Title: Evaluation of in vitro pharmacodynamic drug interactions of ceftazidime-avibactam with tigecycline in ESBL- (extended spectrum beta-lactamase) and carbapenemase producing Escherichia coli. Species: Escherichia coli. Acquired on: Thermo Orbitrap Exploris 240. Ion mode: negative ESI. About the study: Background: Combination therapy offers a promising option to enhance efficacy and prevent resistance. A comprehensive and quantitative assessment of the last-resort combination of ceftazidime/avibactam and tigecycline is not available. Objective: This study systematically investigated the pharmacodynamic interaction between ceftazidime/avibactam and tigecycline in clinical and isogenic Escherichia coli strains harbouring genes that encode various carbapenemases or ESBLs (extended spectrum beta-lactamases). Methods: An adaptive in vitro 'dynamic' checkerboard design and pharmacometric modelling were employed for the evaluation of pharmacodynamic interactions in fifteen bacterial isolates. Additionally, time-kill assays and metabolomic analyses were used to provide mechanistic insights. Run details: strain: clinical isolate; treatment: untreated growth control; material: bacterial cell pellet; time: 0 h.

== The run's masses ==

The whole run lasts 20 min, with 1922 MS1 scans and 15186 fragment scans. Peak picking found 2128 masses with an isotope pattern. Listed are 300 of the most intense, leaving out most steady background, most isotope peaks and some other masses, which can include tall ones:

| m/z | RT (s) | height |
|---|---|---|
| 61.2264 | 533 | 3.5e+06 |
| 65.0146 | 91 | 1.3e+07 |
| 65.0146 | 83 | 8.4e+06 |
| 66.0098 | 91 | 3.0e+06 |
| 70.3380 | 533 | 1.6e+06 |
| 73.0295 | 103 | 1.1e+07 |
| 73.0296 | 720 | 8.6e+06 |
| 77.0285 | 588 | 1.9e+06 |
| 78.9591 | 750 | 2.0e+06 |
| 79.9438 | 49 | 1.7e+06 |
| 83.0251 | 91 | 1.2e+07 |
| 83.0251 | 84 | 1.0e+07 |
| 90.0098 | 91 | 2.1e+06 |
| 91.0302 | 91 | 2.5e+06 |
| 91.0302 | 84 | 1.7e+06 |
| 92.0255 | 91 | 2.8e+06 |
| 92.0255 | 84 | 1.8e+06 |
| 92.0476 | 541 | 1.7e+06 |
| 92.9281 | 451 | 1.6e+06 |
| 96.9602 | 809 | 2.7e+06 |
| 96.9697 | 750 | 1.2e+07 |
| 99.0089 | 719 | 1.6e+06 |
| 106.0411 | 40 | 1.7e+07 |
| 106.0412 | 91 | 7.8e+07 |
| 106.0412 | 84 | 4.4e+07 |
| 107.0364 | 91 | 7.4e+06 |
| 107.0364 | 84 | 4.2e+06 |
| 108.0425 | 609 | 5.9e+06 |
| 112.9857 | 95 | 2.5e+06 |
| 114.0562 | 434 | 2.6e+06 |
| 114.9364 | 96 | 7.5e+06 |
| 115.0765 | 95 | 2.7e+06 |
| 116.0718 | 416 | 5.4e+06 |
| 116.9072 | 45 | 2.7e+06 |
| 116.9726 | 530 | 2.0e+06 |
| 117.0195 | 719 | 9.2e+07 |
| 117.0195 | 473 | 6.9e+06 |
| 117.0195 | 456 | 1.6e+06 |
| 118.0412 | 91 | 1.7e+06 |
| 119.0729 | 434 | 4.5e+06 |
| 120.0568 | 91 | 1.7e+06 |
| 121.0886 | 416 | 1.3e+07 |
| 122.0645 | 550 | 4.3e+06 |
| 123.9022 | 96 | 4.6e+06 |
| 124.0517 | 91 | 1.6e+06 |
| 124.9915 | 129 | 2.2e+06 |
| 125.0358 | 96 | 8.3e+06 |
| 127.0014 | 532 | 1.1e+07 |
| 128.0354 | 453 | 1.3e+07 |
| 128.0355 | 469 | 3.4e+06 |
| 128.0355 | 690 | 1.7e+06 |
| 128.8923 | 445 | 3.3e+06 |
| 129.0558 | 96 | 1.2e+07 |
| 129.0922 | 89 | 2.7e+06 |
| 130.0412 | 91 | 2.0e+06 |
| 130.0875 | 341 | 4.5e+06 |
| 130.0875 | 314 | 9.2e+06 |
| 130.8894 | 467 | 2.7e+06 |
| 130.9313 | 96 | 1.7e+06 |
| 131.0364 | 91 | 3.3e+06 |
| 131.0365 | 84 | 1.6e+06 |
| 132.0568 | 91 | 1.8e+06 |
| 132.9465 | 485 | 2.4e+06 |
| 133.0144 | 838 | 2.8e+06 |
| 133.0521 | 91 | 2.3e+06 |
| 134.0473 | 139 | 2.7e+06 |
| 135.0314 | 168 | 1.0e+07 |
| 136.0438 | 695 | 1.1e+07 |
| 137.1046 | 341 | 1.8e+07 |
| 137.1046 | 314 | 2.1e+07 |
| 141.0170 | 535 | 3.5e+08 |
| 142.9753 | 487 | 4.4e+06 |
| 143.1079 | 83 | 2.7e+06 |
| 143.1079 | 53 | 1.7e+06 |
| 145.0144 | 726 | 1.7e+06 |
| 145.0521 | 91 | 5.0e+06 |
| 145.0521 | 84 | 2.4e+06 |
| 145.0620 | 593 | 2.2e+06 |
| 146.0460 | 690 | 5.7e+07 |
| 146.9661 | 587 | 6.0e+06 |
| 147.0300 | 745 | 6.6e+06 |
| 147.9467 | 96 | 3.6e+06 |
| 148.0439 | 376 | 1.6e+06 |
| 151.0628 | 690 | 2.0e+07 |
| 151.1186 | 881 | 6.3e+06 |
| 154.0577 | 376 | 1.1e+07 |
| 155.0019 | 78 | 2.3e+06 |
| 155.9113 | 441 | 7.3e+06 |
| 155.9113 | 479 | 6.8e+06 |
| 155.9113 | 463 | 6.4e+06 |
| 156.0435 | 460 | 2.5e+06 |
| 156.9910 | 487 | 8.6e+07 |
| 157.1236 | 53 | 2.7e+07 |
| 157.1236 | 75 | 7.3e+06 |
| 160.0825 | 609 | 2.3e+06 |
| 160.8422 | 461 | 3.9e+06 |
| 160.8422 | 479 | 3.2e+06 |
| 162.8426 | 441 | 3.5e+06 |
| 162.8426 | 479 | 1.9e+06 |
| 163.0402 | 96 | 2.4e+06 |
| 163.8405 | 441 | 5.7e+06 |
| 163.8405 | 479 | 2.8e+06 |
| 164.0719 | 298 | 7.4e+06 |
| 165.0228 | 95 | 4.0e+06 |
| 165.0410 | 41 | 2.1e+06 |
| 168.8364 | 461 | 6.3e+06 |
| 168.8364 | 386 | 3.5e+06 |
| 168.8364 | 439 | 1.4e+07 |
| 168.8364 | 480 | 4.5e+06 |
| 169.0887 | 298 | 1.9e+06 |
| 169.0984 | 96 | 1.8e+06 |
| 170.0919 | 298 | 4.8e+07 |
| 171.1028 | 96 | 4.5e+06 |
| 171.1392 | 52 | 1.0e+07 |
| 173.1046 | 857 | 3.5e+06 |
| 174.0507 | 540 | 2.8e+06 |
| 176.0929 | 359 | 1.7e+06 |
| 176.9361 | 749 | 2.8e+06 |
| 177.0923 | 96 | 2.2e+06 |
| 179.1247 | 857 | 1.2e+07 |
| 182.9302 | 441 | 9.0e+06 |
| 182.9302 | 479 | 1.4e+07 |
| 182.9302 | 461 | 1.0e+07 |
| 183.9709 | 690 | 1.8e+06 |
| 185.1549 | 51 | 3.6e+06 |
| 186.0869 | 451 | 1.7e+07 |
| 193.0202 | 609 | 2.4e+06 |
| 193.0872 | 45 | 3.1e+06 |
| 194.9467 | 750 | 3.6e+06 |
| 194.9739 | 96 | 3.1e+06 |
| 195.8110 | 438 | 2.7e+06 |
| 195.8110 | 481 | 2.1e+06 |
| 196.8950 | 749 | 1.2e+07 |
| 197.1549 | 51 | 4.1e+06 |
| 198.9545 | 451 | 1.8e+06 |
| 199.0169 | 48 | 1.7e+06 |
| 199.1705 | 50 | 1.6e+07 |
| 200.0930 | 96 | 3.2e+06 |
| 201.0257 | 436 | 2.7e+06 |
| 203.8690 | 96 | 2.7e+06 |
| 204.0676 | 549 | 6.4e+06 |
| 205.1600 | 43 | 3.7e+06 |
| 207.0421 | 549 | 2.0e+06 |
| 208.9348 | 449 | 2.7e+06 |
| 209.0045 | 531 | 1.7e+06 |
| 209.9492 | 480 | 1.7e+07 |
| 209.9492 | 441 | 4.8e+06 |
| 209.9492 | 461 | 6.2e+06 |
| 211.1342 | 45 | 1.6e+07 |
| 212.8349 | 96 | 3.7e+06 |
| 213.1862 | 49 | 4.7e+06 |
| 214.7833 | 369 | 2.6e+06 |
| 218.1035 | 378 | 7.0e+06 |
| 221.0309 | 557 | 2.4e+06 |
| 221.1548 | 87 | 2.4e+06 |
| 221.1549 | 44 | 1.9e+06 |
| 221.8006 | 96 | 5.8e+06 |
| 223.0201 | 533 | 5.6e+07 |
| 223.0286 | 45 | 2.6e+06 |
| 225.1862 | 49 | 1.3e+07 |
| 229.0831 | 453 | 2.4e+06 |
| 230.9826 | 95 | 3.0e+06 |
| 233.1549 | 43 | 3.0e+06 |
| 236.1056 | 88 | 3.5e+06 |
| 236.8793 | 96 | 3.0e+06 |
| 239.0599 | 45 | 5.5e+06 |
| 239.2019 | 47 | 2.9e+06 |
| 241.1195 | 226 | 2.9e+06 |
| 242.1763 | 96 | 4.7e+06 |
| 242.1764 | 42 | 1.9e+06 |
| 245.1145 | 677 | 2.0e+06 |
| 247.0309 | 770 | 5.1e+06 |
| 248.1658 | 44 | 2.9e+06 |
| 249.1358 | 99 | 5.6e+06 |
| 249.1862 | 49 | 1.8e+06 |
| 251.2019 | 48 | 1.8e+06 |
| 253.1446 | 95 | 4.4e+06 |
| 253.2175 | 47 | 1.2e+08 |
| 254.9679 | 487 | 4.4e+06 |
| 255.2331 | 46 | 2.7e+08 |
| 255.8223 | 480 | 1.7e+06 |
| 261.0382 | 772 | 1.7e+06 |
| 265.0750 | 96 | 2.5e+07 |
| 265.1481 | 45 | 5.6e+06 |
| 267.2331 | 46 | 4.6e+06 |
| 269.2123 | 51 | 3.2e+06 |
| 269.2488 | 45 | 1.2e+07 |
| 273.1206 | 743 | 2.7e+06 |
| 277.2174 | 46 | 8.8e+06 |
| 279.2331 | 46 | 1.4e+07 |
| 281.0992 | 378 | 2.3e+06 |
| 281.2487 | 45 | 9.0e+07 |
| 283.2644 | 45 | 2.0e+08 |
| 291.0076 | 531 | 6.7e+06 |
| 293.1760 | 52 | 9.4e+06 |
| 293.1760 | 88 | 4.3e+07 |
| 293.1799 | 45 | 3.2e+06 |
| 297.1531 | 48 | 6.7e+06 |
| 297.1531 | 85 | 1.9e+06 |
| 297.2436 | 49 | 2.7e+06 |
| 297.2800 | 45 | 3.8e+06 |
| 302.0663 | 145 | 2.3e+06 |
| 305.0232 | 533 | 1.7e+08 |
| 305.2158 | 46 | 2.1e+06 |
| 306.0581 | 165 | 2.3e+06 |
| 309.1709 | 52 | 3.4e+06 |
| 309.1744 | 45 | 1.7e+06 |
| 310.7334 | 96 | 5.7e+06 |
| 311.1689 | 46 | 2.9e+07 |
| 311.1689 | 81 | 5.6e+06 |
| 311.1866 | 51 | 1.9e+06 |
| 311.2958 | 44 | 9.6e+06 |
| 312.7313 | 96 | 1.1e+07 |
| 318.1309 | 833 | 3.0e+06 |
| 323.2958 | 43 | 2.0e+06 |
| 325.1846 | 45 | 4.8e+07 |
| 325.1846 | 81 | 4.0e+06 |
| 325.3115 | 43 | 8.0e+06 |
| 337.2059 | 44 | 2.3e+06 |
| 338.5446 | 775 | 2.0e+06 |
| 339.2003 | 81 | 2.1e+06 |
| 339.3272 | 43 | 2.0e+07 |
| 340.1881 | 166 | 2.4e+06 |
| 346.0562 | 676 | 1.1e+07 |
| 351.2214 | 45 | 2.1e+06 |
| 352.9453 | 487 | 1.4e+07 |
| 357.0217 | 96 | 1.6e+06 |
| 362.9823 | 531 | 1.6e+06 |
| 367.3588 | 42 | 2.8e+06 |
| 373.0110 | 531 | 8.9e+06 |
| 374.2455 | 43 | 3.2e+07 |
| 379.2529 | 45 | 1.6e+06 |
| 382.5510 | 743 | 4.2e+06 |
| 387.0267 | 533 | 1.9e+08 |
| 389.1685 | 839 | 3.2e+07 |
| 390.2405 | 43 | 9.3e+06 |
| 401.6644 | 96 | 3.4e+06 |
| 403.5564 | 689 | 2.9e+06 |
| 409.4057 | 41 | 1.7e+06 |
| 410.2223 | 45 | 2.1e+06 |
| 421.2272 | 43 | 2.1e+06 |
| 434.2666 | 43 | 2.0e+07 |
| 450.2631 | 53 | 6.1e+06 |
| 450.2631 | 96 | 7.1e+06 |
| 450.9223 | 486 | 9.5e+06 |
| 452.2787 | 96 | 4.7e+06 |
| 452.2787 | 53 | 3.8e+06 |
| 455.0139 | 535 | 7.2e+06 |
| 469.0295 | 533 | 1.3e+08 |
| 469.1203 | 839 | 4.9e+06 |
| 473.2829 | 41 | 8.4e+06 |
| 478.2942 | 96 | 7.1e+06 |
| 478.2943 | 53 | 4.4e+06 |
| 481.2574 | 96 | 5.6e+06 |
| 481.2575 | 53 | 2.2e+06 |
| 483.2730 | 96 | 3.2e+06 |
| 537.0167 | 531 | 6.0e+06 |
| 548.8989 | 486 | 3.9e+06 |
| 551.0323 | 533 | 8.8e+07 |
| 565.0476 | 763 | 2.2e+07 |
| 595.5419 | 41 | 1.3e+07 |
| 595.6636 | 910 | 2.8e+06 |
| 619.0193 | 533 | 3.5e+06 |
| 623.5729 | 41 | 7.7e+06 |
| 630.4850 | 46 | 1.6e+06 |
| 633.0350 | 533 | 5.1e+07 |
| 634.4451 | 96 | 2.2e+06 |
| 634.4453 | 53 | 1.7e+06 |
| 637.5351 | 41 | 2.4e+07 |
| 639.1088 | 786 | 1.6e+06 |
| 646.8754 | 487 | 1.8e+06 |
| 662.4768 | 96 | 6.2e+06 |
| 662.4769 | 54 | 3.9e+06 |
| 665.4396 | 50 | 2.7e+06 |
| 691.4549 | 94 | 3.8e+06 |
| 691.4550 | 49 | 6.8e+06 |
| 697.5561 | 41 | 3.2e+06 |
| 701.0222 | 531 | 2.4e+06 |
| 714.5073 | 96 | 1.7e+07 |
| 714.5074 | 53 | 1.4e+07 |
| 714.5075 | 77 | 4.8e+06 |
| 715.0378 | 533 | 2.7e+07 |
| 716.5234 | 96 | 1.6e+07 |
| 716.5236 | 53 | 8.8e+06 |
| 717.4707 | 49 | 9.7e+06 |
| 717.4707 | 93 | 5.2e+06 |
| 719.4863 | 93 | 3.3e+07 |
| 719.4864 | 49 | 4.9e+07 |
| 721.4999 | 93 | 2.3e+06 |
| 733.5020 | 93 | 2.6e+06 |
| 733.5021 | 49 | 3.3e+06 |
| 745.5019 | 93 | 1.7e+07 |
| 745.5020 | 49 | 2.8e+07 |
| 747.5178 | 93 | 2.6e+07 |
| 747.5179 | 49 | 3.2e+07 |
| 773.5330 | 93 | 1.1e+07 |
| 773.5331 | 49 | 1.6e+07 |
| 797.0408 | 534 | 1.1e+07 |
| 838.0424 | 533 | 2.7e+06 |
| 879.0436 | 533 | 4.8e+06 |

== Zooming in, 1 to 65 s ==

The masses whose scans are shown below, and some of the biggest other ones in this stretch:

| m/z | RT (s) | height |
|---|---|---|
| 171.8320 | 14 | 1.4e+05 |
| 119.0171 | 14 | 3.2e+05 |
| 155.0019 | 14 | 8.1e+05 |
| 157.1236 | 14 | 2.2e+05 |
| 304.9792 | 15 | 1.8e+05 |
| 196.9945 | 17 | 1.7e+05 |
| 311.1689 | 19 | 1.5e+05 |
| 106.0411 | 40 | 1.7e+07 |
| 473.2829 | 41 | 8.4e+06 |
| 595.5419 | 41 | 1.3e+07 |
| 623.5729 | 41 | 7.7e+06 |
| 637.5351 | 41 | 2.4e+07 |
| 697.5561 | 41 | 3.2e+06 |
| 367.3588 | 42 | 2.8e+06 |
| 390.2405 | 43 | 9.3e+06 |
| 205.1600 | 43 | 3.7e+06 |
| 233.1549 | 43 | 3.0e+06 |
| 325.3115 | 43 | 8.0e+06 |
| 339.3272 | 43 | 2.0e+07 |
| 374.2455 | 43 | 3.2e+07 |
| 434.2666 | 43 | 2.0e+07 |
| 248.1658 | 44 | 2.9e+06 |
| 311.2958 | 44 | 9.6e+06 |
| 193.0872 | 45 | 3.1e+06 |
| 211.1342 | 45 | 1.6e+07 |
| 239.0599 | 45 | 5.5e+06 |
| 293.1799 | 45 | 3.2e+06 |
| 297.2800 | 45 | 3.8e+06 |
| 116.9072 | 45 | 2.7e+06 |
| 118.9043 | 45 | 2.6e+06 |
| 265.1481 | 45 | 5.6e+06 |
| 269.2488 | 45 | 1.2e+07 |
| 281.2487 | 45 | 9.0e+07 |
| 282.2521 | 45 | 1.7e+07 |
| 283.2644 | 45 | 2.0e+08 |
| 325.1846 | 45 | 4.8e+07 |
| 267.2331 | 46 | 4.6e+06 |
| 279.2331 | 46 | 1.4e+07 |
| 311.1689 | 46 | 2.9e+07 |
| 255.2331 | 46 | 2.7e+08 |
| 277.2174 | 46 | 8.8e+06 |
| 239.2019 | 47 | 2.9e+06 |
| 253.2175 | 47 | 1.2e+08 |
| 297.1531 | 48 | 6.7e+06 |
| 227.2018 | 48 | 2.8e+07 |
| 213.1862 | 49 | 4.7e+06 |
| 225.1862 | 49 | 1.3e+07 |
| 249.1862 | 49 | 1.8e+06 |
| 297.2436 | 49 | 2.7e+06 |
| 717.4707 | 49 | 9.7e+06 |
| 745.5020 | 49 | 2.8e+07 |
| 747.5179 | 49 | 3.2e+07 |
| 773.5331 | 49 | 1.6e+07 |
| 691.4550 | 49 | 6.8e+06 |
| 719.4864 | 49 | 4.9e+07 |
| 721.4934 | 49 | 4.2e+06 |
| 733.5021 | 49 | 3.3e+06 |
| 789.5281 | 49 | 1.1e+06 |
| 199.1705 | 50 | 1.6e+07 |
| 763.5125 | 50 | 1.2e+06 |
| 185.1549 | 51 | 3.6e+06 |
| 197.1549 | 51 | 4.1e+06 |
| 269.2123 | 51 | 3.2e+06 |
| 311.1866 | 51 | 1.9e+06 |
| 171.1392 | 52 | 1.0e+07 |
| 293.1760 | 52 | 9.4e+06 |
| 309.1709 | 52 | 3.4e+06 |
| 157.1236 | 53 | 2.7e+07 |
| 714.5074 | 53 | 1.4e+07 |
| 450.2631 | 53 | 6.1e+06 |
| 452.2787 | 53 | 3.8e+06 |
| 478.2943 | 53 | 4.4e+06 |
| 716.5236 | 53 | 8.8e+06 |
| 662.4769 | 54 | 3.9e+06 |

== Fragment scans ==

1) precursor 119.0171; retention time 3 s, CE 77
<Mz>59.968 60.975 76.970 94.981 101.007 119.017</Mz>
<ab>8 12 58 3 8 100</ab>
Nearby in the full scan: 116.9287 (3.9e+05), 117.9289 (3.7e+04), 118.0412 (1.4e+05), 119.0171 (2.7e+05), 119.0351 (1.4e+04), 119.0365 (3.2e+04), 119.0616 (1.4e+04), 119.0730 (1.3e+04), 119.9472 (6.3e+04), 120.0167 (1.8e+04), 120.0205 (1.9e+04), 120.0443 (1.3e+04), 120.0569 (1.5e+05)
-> Ion formula probably C4H7O2S-. Confidence 0.51.
Peaks:
- 60.975 = CHOS- (C3H6O lost)
- 76.970 = CHO2S- (C3H6 lost)
- 101.007 = C4H5OS- (H2O lost)
- 119.017 = precursor

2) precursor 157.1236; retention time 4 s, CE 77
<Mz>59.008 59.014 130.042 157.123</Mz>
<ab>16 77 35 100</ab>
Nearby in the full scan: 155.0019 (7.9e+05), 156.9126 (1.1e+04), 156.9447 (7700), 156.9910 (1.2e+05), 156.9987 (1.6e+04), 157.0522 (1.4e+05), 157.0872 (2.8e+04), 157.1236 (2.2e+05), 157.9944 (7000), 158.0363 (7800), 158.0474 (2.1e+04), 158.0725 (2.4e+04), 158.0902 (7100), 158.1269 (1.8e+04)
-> Composition C9H17O2-; not identified further. This scan alone may not settle the call. Confidence 0.98. The spectrum may be mixed.
Peaks:
- 59.014 = C2H3O2- (C7H14 lost)
- 157.123 = precursor
Structure candidates for C9H18O2 [M-H]-, most likely first:
- Heptyl acetate, CCCCCCCOC(C)=O, p=0.26
- not listed, p=0.74

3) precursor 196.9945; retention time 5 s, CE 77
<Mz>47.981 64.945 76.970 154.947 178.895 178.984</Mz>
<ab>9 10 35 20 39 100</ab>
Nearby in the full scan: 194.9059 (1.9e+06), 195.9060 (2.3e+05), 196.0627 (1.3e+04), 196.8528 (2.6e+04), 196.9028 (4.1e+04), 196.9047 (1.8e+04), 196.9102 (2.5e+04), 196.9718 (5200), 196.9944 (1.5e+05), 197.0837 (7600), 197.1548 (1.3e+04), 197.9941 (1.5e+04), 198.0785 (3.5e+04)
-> Reads as inorganic or metal-containing ion. Confidence 0.80.

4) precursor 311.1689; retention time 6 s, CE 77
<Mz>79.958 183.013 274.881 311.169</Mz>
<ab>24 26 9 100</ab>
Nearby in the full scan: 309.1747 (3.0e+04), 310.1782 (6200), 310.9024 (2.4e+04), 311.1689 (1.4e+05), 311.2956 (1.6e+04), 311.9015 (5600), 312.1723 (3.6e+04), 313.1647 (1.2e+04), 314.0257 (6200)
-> C17H27O3S-; most likely C17H28O3S as [M-H]-. No structure assigned. Confidence 0.76.
Peaks:
- 183.013 = C8H7O3S-
- 311.169 = precursor
Structure candidates for C17H28O3S [M-H]-, most likely first:
- 4-undecylbenzenesulfonic acid, CCCCCCCCCCCc1ccc(S(=O)(=O)O)cc1, p=0.27
- 2-undecan-4-ylbenzenesulfonic acid, CCCCCCCC(CCC)c1ccccc1S(=O)(=O)O, p=0.03
- 4-undecan-2-ylbenzenesulfonic acid, CCCCCCCCCC(C)c1ccc(S(=O)(=O)O)cc1, p=0.03
- not listed, p=0.67

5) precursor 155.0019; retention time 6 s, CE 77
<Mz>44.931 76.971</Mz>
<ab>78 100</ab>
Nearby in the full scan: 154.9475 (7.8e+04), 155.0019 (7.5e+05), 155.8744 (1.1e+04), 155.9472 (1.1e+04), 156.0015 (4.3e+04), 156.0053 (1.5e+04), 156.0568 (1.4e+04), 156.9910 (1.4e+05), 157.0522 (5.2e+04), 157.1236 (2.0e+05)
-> Composition C3H7O5S-; not identified further. This scan alone may not settle the call. Confidence 0.92.
Peaks:
- 76.971 = CHO2S- (C2H6O3 lost)
Structure candidates for C3H8O5S [M-H]-, most likely first:
- methyl 2,2-dihydroxyethanesulfonate, COS(=O)(=O)CC(O)O, p=0.08
- 2-hydroxypropan-2-yl hydrogen sulfate, CC(C)(O)OS(=O)(=O)O, p=0.04
- LLQ, O=S(=O)(O)CC(O)CO, p=0.03
- not listed, p=0.85

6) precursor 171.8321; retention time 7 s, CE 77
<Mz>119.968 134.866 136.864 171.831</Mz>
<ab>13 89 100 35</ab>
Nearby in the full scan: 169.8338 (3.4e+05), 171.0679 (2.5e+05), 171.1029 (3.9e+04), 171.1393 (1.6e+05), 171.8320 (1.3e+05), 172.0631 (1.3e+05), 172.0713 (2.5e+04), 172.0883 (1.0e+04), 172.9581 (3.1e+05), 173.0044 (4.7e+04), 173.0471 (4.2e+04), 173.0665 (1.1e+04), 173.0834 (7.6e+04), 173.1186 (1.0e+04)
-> Reads as inorganic or metal-containing ion. This scan alone may not settle the call. Confidence 0.78. The spectrum may be mixed.

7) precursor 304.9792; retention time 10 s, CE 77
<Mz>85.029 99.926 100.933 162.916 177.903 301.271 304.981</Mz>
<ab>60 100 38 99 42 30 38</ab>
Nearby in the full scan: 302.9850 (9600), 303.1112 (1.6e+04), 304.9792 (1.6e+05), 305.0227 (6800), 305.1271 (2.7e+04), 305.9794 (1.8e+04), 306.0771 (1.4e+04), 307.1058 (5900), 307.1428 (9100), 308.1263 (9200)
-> Reads as inorganic or metal-containing ion. Confidence 0.80.

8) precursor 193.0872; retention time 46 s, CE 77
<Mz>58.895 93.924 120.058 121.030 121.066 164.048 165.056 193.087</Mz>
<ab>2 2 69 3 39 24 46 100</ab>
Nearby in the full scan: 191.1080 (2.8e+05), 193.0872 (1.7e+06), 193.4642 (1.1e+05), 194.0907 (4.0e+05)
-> C11H13O3-; most likely C11H14O3 as [M-H]-. No structure assigned. Confidence 0.99. Likely class: Benzene and substituted derivatives.
Peaks:
- 120.058 = C8H8O-•
- 121.030 = C7H5O2- (C4H8O lost)
- 121.066 = C8H9O- (C3H4O2 lost)
- 164.048 = C9H8O3-•
- 165.056 = C9H9O3- (C2H4 lost)
- 193.087 = precursor

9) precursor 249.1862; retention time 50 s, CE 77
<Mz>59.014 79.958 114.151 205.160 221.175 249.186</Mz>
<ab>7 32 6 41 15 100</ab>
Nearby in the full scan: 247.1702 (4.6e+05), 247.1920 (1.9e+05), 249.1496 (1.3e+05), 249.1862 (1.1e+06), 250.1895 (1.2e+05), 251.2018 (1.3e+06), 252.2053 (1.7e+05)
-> C16H25O2-; most likely C16H26O2 as [M-H]-. No structure assigned.

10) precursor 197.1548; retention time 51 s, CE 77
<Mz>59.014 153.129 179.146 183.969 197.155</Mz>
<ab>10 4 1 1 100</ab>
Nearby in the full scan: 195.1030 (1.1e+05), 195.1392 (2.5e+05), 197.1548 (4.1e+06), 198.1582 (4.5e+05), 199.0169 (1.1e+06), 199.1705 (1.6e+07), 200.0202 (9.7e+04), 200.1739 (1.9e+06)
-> C12H21O2-; most likely C12H22O2 as [M-H]-. No structure assigned. Confidence 0.89.
Peaks:
- 59.014 = C2H3O2-
- 153.129 = C10H17O- (C2H4O lost)
- 197.155 = precursor

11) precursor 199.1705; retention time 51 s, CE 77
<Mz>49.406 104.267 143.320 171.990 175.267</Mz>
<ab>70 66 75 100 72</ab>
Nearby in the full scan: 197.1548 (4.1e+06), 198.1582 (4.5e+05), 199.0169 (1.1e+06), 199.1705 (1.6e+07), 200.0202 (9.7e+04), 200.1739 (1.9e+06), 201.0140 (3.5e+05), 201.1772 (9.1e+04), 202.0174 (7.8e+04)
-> Composition C12H23O2-; not identified further. This scan alone may not settle the call. Much of the strong signal is not assigned to this ion.

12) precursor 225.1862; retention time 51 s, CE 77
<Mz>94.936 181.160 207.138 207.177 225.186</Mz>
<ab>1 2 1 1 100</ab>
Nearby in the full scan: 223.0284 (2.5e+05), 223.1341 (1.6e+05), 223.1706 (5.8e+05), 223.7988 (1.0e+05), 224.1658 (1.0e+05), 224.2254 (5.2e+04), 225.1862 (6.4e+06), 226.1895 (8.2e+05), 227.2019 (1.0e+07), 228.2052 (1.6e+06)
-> Composition C14H25O2-; not identified further. Possibly formed in the source.

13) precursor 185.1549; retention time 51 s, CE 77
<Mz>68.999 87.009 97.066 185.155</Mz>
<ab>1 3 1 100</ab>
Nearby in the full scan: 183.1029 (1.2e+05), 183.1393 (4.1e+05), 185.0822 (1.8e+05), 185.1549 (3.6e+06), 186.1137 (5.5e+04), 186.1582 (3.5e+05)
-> C11H21O2-; most likely C11H22O2 as [M-H]-. No structure assigned.

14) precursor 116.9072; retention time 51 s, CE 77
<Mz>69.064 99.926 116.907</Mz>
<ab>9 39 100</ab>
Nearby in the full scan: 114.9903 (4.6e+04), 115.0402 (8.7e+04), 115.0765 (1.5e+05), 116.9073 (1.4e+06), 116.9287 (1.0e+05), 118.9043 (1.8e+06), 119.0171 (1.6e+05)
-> Composition CCl3-; not identified further. This scan alone may not settle the call.

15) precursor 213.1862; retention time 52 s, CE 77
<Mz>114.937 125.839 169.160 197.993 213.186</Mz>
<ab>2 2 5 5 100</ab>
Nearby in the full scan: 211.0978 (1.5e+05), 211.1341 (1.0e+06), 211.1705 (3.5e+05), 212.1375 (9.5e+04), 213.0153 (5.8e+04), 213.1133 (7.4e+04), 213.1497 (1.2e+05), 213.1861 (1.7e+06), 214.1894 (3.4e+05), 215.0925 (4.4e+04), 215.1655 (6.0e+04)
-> C13H25O2-; most likely C13H26O2 as [M-H]-. No structure assigned.

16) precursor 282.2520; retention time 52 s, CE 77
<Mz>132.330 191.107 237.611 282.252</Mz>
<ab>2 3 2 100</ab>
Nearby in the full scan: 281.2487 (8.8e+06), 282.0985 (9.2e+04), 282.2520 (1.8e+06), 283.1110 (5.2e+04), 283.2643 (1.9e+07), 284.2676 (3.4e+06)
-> Ion formula probably C18H33O2-. What was isolated is the M+1 isotope of that ion.

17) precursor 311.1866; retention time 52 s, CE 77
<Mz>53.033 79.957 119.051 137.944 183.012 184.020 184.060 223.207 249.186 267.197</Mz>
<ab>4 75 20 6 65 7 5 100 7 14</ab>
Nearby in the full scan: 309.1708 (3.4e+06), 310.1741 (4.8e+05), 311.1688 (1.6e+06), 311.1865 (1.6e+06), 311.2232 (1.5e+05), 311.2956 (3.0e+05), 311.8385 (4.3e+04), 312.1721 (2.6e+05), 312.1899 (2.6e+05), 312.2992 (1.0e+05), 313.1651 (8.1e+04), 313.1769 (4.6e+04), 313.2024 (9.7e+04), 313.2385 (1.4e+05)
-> C17H27O5-; most likely C17H28O5 as [M-H]-. No structure assigned. The spectrum may be mixed.

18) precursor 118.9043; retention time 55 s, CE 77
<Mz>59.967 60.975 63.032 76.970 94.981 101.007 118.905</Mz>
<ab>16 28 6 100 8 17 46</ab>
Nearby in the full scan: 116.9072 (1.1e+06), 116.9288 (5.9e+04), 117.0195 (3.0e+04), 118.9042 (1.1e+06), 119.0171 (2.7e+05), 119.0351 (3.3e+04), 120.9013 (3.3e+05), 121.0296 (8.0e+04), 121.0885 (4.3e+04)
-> Reads as inorganic or metal-containing ion. Confidence 0.80.

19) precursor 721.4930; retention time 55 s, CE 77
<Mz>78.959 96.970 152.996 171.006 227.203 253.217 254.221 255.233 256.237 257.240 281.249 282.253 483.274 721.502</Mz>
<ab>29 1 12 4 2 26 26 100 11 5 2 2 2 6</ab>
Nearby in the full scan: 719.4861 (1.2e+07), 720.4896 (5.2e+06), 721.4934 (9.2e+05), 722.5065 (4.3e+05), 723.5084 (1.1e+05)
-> Ion formula probably C38H72O10P-.

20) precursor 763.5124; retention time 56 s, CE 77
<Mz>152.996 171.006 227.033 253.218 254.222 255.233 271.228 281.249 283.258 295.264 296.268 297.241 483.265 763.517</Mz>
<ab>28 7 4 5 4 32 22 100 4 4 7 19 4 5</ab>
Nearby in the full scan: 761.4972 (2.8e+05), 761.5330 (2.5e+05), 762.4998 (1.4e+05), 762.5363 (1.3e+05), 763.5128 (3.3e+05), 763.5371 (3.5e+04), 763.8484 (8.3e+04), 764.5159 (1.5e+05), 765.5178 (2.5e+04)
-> Ion formula probably C40H76O11P-.
Peaks:
- 152.996 = C3H6O5P-
- 171.006 = C3H8O6P-
- 253.218 = C16H29O2-
- 255.233 = C16H31O2-
- 271.228 = C16H31O3-
- 281.249 = C18H33O2-
- 295.264 = C19H35O2-
- 763.517 = precursor

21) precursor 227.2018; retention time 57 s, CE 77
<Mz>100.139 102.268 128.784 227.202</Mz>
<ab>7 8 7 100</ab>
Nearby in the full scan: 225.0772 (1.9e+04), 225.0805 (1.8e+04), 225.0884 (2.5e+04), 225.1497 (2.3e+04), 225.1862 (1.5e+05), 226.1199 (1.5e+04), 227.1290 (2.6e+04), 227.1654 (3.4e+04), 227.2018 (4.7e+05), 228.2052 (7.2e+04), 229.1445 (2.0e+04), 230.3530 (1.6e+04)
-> Ion formula probably C14H27O2-. This scan alone may not settle the call.

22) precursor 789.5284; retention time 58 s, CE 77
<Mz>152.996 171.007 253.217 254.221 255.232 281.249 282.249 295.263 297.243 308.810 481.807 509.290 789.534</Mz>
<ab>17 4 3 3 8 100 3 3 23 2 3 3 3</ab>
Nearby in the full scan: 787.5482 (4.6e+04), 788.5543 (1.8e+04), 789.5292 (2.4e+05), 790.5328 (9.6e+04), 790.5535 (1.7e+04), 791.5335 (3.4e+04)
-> C42H78O11P-; most likely C42H79O11P as [M-H]-. No structure assigned. Confidence 0.90. Likely class: Glycerophospholipids.
Peaks:
- 152.996 = C3H6O5P-
- 281.249 = C18H33O2-
- 297.243 = C18H33O3-
- 789.534 = precursor

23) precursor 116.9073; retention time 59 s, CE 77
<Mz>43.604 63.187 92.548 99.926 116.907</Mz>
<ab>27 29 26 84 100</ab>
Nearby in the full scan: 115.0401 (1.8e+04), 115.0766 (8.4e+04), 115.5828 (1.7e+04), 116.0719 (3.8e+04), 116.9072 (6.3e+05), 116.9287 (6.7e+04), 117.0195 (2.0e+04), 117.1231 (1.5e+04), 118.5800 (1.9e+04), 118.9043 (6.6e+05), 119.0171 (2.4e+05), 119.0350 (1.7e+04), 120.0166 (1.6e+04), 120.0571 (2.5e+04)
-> Composition CCl3-; not identified further. This scan alone may not settle the call.

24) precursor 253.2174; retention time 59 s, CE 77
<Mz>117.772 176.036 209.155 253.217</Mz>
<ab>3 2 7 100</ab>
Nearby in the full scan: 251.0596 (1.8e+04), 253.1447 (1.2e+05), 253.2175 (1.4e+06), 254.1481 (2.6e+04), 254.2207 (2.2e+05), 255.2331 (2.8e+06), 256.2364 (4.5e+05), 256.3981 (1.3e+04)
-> C16H29O2-; most likely C16H30O2 as [M-H]-. No structure assigned. This scan alone may not settle the call. Confidence 0.73.
Peaks:
- 209.155 = C13H21O2- (C3H8 lost)
- 253.217 = precursor

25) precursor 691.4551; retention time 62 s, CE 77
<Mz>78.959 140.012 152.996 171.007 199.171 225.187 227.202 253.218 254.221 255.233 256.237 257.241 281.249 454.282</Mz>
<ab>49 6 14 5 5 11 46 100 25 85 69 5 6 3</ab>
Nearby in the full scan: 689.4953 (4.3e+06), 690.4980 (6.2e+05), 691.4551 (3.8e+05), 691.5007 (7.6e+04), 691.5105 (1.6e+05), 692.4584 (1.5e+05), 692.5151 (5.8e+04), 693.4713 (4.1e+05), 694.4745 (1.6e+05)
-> phosphatidylglycerol (or its isomer BMP); PG 14:0_16:1; C36H69O10P; [M-H]-.
Peaks:
- 78.959 = O3P-
- 152.996 = C3H6O5P-
- 171.007 = C3H8O6P-
- 199.171 = C12H23O2-
- 225.187 = C14H25O2-
- 227.202 = C14H27O2-
- 253.218 = C16H29O2-
- 255.233 = C16H31O2-
- 281.249 = C18H33O2-

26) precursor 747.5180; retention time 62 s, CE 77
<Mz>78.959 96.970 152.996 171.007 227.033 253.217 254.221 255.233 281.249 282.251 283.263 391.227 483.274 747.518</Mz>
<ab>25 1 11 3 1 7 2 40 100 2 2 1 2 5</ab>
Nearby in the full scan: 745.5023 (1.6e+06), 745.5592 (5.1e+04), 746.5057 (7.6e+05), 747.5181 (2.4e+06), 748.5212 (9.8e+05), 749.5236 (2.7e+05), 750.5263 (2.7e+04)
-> Fragments are those of a phosphatidylglycerol (or its isomer BMP). Mass fits PG 16:0_18:1, C40H77O10P, as [M-H]-.
Peaks:
- 78.959 = O3P-
- 152.996 = C3H6O5P-
- 253.217 = C16H29O2-
- 255.233 = C16H31O2-
- 281.249 = C18H33O2-
- 747.518 = precursor

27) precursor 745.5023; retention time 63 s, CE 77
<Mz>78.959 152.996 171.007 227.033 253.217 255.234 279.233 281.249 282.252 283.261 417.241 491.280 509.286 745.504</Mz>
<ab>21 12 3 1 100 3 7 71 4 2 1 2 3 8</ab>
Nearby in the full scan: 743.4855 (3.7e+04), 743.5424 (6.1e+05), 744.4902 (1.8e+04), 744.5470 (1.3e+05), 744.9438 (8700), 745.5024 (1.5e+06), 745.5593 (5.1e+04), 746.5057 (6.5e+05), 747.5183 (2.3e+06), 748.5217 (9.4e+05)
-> phosphatidylglycerol (or its isomer BMP); PG 16:1_18:1; C40H75O10P; [M-H]-.
Peaks:
- 78.959 = O3P-
- 152.996 = C3H6O5P-
- 253.217 = C16H29O2-
- 279.233 = C18H31O2-
- 281.249 = C18H33O2-
- 745.504 = precursor

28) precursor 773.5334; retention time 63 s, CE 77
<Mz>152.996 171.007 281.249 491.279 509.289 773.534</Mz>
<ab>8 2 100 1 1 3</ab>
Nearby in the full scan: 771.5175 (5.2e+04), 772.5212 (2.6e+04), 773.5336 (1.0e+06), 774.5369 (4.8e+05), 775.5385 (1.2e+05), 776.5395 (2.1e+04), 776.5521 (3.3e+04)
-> Fragments are those of a phosphatidylglycerol (or its isomer BMP). Mass fits PG 18:1_18:1, C42H79O10P, as [M-H]-.
Peaks:
- 152.996 = C3H6O5P-
- 281.249 = C18H33O2-
- 773.534 = precursor

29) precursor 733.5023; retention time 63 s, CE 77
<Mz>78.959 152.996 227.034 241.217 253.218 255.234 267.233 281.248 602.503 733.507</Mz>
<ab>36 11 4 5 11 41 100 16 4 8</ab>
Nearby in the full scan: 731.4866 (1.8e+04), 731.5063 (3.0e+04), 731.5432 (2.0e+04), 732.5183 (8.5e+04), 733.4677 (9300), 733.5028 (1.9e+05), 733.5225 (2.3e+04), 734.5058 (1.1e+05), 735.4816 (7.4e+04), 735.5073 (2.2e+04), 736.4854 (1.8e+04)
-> Level 3: PG 16:0_17:1 | C39H75O10P | [M-H]-.
Peaks:
- 78.959 = O3P-
- 152.996 = C3H6O5P-
- 227.034 = C13H7O4-
- 241.217 = C15H29O2-
- 253.218 = C16H29O2-
- 255.234 = C16H31O2-
- 267.233 = C17H31O2-
- 281.248 = C18H33O2-
- 733.507 = precursor

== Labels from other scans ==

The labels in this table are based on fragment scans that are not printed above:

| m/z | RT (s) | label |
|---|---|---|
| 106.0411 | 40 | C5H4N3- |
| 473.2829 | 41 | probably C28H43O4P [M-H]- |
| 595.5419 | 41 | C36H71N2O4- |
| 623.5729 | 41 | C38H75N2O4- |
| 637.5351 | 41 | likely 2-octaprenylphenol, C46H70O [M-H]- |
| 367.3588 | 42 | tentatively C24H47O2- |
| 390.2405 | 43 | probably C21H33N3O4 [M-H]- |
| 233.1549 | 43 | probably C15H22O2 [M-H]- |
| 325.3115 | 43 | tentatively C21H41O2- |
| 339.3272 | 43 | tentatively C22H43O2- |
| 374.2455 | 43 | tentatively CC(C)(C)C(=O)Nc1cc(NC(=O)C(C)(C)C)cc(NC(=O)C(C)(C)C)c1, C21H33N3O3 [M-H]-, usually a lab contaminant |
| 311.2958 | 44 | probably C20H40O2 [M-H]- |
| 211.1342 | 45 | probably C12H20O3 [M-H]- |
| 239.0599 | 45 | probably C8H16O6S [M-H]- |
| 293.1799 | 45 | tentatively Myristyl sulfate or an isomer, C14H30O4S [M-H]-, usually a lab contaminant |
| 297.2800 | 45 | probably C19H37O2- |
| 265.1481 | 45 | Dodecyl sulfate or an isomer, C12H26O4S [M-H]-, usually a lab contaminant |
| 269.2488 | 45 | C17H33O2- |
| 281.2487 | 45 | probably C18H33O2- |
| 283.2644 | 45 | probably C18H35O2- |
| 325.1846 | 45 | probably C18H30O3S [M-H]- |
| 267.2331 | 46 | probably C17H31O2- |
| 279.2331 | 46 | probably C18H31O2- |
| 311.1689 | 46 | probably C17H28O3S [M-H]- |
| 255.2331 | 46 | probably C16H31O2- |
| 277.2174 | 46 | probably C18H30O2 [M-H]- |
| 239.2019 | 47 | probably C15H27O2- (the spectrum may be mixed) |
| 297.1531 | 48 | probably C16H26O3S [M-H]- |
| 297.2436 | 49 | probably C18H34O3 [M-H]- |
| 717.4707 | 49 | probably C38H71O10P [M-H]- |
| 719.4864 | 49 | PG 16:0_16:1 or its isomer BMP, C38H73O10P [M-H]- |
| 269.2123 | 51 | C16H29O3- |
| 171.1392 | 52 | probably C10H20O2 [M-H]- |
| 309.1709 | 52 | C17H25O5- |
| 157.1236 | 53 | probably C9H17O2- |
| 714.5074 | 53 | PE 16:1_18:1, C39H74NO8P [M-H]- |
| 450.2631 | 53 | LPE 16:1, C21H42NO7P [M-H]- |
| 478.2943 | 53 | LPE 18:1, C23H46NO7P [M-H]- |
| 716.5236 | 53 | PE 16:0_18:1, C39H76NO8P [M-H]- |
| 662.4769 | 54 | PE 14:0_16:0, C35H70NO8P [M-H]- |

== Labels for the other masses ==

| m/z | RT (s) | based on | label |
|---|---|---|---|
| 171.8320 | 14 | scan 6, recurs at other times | probably an inorganic or metal-containing ion (perhaps background, or a peak's tail) |
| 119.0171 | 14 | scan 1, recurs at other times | tentatively C4H7O2S- (perhaps background, or a peak's tail) |
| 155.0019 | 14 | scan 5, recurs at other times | probably C3H7O5S- (perhaps background, or a peak's tail) |
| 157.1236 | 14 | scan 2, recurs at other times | probably C9H17O2- (the spectrum may be mixed) (perhaps background, or a peak's tail) |
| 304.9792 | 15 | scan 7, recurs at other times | probably an inorganic or metal-containing ion (perhaps background, or a peak's tail) |
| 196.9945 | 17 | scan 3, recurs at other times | probably an inorganic or metal-containing ion (perhaps background, or a peak's tail) |
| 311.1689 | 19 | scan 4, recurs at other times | probably C17H28O3S [M-H]- (perhaps background, or a peak's tail) |
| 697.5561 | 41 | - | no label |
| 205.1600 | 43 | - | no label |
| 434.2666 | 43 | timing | probably [M+CH3COO]- of the molecule that gives 374.2455 (C21H33N3O3), usually a lab contaminant |
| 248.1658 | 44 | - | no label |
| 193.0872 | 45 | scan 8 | probably C11H14O3 [M-H]- |
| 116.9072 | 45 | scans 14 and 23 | probably CCl3- |
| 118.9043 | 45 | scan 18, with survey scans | probably an isotope peak of 116.9072 |
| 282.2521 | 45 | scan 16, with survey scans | probably an isotope peak of 281.2487 |
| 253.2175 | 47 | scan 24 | probably C16H30O2 [M-H]- |
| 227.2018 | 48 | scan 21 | tentatively C14H27O2- |
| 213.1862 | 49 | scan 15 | probably C13H26O2 [M-H]- |
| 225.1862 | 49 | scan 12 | probably C14H25O2- |
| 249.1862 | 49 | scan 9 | probably C16H26O2 [M-H]- |
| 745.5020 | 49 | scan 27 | PG 16:1_18:1 or its isomer BMP, C40H75O10P [M-H]- |
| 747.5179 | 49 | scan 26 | PG 16:0_18:1 or its isomer BMP, C40H77O10P [M-H]- |
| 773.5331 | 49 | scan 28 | PG 18:1_18:1 or its isomer BMP, C42H79O10P [M-H]- |
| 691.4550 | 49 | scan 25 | PG 14:0_16:1 or its isomer BMP, C36H69O10P [M-H]- |
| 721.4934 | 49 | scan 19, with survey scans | probably an isotope peak of 719.4864 |
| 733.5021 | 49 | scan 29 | PG 16:0_17:1 or its isomer BMP, C39H75O10P [M-H]- |
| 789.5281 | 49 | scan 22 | probably C42H79O11P [M-H]- |
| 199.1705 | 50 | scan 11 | probably C12H23O2- (the spectrum may be mixed) |
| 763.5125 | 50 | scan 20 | tentatively C40H76O11P- |
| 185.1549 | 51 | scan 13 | probably C11H22O2 [M-H]- |
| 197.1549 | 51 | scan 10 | probably C12H22O2 [M-H]- |
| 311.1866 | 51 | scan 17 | probably C17H28O5 [M-H]- (the spectrum may be mixed) |
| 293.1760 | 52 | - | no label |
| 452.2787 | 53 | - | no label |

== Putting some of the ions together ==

- At 43 s, 2 masses probably come from one molecule, tentatively CC(C)(C)C(=O)Nc1cc(NC(=O)C(C)(C)C)cc(NC(=O)C(C)(C)C)c1 (C21H33N3O3), usually a lab contaminant: 374.2455 [M-H]- and 434.2666 [M+CH3COO]-.